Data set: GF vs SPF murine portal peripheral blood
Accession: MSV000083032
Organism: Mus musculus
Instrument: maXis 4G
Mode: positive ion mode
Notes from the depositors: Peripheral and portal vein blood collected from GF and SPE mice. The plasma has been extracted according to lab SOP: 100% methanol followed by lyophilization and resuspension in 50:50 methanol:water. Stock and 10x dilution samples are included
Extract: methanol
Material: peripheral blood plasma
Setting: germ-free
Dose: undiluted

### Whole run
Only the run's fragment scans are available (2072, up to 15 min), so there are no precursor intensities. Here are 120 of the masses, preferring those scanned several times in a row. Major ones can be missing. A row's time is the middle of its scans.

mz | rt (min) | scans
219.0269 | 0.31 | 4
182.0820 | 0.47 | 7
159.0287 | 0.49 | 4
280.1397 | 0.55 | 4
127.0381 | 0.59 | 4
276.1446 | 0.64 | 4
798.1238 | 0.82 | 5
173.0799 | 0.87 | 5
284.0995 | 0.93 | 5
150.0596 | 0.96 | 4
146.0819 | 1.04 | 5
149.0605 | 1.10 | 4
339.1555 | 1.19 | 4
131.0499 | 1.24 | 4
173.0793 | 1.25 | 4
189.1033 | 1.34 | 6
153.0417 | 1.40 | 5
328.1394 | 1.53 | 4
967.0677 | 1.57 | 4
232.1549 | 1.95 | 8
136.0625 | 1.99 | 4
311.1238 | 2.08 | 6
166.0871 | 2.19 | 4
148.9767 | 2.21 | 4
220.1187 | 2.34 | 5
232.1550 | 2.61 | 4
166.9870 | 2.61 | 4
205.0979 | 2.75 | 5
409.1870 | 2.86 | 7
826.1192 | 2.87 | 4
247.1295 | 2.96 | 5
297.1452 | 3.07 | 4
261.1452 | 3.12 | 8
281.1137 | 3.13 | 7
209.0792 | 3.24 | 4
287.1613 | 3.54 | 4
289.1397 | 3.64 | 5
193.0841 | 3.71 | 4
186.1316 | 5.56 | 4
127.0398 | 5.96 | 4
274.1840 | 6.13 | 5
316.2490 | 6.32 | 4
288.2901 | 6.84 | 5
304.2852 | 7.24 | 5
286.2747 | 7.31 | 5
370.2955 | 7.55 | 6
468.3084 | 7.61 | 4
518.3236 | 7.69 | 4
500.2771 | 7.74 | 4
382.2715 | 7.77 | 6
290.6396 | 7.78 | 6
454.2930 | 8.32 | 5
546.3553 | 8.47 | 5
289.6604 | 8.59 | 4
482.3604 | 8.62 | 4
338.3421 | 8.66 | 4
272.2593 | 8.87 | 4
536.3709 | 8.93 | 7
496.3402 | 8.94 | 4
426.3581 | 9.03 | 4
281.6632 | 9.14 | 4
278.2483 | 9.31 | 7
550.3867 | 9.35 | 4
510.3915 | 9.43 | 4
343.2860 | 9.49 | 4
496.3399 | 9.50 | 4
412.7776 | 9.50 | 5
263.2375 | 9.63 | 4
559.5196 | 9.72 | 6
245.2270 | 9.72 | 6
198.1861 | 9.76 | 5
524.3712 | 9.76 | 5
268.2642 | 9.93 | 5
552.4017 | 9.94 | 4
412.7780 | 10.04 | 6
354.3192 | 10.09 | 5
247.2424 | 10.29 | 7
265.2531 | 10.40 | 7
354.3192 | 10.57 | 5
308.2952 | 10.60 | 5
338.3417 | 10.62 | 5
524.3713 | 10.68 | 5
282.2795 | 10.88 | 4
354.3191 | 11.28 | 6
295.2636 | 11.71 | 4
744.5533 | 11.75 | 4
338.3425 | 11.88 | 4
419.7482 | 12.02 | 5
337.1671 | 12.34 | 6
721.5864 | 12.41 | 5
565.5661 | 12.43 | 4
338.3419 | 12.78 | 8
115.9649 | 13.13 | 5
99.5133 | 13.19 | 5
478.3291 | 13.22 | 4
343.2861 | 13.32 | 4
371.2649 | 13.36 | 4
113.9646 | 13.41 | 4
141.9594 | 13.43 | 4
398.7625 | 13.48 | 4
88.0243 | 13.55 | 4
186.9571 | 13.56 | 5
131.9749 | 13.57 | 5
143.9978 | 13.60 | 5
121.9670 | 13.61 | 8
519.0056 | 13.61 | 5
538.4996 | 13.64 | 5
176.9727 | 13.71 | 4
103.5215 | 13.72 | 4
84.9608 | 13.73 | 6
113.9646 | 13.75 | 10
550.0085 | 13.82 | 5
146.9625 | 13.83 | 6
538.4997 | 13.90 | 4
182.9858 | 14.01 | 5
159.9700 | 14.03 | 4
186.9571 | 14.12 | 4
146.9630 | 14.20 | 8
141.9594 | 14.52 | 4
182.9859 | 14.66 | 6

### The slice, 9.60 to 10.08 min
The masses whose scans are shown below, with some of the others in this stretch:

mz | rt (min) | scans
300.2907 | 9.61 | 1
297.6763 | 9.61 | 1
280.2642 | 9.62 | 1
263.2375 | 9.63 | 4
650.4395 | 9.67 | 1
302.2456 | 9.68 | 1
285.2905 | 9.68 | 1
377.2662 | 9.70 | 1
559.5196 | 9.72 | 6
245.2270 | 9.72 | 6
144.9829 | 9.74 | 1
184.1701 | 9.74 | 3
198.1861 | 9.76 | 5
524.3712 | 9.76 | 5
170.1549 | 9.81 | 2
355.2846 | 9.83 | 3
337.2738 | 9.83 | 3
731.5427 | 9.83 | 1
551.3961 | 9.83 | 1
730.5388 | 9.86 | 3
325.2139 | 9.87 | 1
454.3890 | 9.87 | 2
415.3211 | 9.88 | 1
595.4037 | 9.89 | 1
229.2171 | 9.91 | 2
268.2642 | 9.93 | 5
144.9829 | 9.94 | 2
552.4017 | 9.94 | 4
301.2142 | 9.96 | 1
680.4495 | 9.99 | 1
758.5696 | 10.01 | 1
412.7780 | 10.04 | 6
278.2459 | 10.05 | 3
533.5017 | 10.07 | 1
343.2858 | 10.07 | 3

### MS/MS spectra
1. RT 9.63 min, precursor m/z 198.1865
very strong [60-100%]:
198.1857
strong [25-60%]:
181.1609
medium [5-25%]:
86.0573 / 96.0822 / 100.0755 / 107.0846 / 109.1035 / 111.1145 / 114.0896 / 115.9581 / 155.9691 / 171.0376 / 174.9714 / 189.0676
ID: Neutral losses: NH3 to 181.1609. Formula: undetermined. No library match.

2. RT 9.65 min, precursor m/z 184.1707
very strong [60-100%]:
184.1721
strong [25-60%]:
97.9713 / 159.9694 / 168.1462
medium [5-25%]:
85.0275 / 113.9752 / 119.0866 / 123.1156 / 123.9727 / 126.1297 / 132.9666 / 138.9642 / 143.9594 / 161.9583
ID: Formula: undetermined. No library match.

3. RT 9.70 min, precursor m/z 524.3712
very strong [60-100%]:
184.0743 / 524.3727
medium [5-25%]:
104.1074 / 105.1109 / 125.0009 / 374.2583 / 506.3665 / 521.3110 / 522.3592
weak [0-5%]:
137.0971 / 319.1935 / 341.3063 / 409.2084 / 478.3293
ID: LPC 18:0, C26H54NO7P, [M+H]+; lysophosphatidylcholine by its class-specific fragments.

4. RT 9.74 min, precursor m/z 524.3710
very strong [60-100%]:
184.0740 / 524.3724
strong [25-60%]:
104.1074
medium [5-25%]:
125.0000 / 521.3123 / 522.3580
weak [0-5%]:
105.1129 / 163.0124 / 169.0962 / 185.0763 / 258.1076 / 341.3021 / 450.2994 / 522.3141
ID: LPC 18:0, C26H54NO7P, [M+H]+; lysophosphatidylcholine by its class-specific fragments.

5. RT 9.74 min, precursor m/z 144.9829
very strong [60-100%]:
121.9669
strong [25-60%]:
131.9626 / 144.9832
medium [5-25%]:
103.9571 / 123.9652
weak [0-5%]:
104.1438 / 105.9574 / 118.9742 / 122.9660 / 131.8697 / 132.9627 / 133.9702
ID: Tentative composition C5H2N2NaS+. This spectrum alone may not be enough to confirm it. Some main peaks are unassigned, so the spectrum may be mixed.

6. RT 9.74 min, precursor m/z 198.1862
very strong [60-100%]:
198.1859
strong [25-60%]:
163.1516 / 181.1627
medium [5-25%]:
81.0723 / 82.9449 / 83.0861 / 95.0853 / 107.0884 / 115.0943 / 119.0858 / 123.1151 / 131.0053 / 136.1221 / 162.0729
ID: Tentative composition C12H24NO+. A better scan would help confirm this.

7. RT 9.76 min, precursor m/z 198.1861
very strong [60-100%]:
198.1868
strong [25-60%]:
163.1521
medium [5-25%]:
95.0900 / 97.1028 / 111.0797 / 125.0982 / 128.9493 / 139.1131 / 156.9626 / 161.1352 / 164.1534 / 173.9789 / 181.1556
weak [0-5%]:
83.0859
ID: Neutral losses: C3H9N to 139.1131. Tentative composition C12H24NO+. A better scan would help confirm this.

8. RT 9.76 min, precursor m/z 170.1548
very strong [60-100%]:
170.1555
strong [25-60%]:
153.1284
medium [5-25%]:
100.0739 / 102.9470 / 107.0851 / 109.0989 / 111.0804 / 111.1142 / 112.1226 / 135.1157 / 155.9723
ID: Neutral losses: NH3 to 153.1284. Small ions: 153.1284 C10H17O+. Formula: undetermined. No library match.

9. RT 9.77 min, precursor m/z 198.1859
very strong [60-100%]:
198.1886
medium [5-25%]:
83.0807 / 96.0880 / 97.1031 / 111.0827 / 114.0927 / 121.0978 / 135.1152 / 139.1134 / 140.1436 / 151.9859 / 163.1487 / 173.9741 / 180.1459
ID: Neutral losses: H2O + NH3 to 163.1487, C3H9N to 139.1134. Small ions: 140.1436 C9H18N+, 114.0927 C6H12NO+. Formula: undetermined. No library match.

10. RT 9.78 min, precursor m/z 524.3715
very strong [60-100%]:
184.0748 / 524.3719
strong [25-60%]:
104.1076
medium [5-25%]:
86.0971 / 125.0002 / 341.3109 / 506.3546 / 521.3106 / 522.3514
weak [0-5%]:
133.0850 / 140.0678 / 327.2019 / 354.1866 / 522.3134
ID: lysophosphatidylcholine; LPC 18:0; C26H54NO7P; [M+H]+.

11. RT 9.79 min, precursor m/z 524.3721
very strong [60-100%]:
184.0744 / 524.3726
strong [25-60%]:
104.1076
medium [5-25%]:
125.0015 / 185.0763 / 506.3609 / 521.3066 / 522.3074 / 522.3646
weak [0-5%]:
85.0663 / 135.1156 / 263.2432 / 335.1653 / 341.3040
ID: lysophosphatidylcholine; LPC 18:0; C26H54NO7P; [M+H]+. The spectrum gives chain length, not branching or attachment site.

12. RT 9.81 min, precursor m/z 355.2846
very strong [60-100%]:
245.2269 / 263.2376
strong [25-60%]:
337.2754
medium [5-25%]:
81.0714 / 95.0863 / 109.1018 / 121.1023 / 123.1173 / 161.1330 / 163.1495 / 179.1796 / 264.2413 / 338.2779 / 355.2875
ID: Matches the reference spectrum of MG 18:2: C21H38O4, ion [M+H]+.

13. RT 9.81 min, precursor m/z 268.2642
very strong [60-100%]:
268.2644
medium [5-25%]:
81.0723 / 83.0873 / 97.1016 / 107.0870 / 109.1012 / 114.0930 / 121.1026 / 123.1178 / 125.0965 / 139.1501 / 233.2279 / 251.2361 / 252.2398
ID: Neutral losses: H2O + NH3 to 233.2279. Tentative composition C17H34NO+. A better scan would help confirm this.

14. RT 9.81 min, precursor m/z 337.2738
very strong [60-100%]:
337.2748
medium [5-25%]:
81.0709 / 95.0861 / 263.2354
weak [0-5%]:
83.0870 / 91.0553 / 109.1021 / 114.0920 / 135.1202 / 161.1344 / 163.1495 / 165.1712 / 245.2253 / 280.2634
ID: Comes out with scan 12, and the two masses fit one molecule, C21H38O4, as [M+H]+ there and [M+H-H2O]+ here. The ion is then C21H37O3+.

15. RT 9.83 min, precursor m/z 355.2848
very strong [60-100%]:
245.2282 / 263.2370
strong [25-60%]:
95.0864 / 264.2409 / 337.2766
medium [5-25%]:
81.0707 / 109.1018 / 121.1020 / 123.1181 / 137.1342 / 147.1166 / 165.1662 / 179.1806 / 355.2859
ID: C21H38O4, seen as [M+H]+: MG 18:2.

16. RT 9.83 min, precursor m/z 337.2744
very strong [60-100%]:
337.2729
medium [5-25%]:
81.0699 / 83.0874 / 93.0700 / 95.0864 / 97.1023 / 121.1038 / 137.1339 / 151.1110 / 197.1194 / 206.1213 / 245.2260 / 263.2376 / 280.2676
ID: Elutes with scan 12, and together they fit one molecule, C21H38O4, as [M+H]+ there and [M+H-H2O]+ here. From this scan alone: Small ions: 137.1339 C10H17+, 97.1023 C7H13+, 95.0864 C7H11+, 93.0700 C7H9+, 81.0699 C6H9+. Formula: undetermined. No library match.

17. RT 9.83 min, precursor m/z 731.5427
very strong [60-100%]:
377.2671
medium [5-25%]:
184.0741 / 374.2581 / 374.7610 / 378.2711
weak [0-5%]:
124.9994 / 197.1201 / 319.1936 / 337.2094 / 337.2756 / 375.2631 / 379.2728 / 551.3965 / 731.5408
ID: Comes out with scan 12, and together they fit one molecule, C21H38O4, as [M+H]+ there and [2M+Na]+ here. The ion is then C42H76NaO8+.

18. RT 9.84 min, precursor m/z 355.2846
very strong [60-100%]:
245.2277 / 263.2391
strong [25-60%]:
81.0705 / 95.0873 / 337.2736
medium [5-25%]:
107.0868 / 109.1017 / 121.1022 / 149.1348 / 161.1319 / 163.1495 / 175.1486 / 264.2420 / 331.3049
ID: Likely formula C21H38O4 ([M+H]+, ion C21H39O4+).

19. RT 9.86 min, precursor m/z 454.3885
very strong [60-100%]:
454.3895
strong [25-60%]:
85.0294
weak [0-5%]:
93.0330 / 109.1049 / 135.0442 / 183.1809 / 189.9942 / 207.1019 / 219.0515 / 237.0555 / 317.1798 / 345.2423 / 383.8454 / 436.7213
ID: Tentative composition C27H52NO4+.

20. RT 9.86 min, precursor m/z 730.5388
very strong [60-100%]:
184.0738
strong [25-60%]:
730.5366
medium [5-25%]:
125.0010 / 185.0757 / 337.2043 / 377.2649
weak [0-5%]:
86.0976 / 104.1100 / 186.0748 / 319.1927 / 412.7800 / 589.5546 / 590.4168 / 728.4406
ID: [M+H]+ of PC 32:2, C40H76NO8P (rule-based lipid annotation).

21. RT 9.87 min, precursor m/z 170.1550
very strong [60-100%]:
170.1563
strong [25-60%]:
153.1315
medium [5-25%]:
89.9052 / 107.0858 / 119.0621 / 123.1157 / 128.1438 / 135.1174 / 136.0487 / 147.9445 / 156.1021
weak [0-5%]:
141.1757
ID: Small ions: 128.1438 C8H18N+. Formula: undetermined. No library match.

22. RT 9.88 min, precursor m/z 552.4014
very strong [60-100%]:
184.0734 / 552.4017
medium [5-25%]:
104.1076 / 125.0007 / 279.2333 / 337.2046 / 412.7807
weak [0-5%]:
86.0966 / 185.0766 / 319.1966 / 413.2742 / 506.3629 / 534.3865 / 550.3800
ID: lysophosphatidylcholine; LPC 20:0; C28H58NO7P; [M+H]+.

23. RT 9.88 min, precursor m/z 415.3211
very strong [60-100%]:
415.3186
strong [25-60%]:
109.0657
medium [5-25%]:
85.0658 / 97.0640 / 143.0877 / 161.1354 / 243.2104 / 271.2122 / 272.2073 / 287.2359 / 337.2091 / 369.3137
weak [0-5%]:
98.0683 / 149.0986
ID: Small ions: 109.0657 C7H9O+, 85.0658 C5H9O+. Formula: undetermined. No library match.

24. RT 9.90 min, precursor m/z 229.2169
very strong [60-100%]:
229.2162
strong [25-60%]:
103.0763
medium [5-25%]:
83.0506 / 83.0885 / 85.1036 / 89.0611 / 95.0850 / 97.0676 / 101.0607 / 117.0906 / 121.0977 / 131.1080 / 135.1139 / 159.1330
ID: Tentative composition C14H29O2+. A better scan would help confirm this.

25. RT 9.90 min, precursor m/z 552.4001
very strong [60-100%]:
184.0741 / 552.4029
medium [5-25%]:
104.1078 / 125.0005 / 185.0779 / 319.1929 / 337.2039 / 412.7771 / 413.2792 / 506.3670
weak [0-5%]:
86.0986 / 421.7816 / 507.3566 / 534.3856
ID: Level 3: LPC 20:0 | C28H58NO7P | [M+H]+.

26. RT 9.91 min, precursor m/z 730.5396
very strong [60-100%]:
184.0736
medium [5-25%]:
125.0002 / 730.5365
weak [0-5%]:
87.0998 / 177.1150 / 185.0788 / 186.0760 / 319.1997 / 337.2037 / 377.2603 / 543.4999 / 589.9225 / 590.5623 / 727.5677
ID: Fragments are those of a phosphatidylcholine. Mass fits PC 32:2, C40H76NO8P, as [M+H]+. Sum composition; the individual chains are not resolved.

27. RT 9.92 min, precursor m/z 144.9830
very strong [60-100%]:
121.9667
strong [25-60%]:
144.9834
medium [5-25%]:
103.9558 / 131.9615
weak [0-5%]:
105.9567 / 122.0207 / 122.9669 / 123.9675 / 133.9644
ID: Tentative composition C5H2N2NaS+. This spectrum alone may not be enough to confirm it. Some main peaks are unassigned, so the spectrum may be mixed.

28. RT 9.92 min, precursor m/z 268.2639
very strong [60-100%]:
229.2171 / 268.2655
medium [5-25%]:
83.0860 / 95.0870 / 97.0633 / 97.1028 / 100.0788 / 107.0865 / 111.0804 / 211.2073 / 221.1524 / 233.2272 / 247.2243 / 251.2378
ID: Neutral losses: NH3 to 251.2378, H2O + NH3 to 233.2272. Tentative composition C17H34NO+.

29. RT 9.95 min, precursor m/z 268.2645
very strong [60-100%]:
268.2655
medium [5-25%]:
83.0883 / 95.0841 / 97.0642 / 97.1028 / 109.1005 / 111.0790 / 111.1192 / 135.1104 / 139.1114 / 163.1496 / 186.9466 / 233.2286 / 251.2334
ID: Neutral losses: H2O + NH3 to 233.2286. Tentative composition C17H34NO+. A better scan would help confirm this.

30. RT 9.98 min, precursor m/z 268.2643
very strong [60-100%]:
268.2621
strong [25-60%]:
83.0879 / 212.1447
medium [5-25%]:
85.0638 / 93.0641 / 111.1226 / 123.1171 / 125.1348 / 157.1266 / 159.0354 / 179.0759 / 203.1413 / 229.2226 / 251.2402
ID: Neutral losses: NH3 to 251.2402. Small ions: 123.1171 C9H15+. Formula: undetermined. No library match.

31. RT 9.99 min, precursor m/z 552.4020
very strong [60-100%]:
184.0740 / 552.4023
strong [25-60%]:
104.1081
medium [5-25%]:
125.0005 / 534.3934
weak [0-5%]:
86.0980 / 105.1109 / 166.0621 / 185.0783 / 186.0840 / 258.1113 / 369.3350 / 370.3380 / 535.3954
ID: Level 3: LPC 20:0 | C28H58NO7P | [M+H]+. The spectrum gives chain length, not branching or attachment site.

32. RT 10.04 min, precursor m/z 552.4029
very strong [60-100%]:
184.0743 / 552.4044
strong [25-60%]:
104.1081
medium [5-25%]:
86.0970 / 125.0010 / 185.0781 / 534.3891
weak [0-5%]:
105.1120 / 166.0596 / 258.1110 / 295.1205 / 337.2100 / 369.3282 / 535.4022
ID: Lipid: LPC 20:0 (C28H58NO7P, [M+H]+). Branching and the place of the chain on the backbone are not determined.

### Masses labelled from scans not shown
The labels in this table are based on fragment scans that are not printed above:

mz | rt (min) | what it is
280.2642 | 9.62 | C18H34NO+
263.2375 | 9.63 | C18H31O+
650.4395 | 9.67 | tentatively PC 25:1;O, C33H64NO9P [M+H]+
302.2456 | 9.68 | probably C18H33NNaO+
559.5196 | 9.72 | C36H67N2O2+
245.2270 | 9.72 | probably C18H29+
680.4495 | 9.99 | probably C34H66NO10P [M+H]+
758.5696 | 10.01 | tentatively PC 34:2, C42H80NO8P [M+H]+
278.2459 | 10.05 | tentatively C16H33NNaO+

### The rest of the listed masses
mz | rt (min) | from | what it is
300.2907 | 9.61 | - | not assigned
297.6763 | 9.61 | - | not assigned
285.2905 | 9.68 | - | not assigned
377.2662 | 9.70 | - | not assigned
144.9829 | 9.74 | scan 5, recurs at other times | tentatively C5H2N2NaS+ (the spectrum may be mixed) (perhaps background, or a peak's tail)
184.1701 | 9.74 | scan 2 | not assigned
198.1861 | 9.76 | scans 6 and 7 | tentatively C12H24NO+
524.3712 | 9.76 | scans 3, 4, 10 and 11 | LPC 18:0, C26H54NO7P [M+H]+
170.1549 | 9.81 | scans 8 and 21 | not assigned
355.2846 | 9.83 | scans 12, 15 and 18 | putatively MG 18:2, C21H38O4 [M+H]+
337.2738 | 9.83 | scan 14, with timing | probably [M+H-H2O]+ of the molecule that gives 355.2846 (putatively MG 18:2)
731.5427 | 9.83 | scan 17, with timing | probably [2M+Na]+ of the molecule that gives 355.2846 (putatively MG 18:2)
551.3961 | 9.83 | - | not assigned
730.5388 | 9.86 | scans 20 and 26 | PC 32:2, C40H76NO8P [M+H]+
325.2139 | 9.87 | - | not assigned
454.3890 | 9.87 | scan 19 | tentatively C27H52NO4+
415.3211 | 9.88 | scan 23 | not assigned
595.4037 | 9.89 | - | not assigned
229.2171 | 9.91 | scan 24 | tentatively C14H29O2+
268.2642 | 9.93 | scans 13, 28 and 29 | tentatively C17H34NO+
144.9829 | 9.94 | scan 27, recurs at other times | tentatively C5H2N2NaS+ (the spectrum may be mixed) (perhaps background, or a peak's tail)
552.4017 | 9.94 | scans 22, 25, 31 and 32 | LPC 20:0, C28H58NO7P [M+H]+
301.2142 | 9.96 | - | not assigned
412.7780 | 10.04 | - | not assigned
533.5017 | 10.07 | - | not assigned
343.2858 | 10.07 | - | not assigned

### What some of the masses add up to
- At 9.83 min, 3 masses probably come from one molecule, putatively MG 18:2 (C21H38O4): 355.2846 [M+H]+, 337.2738 [M+H-H2O]+ and 731.5427 [2M+Na]+.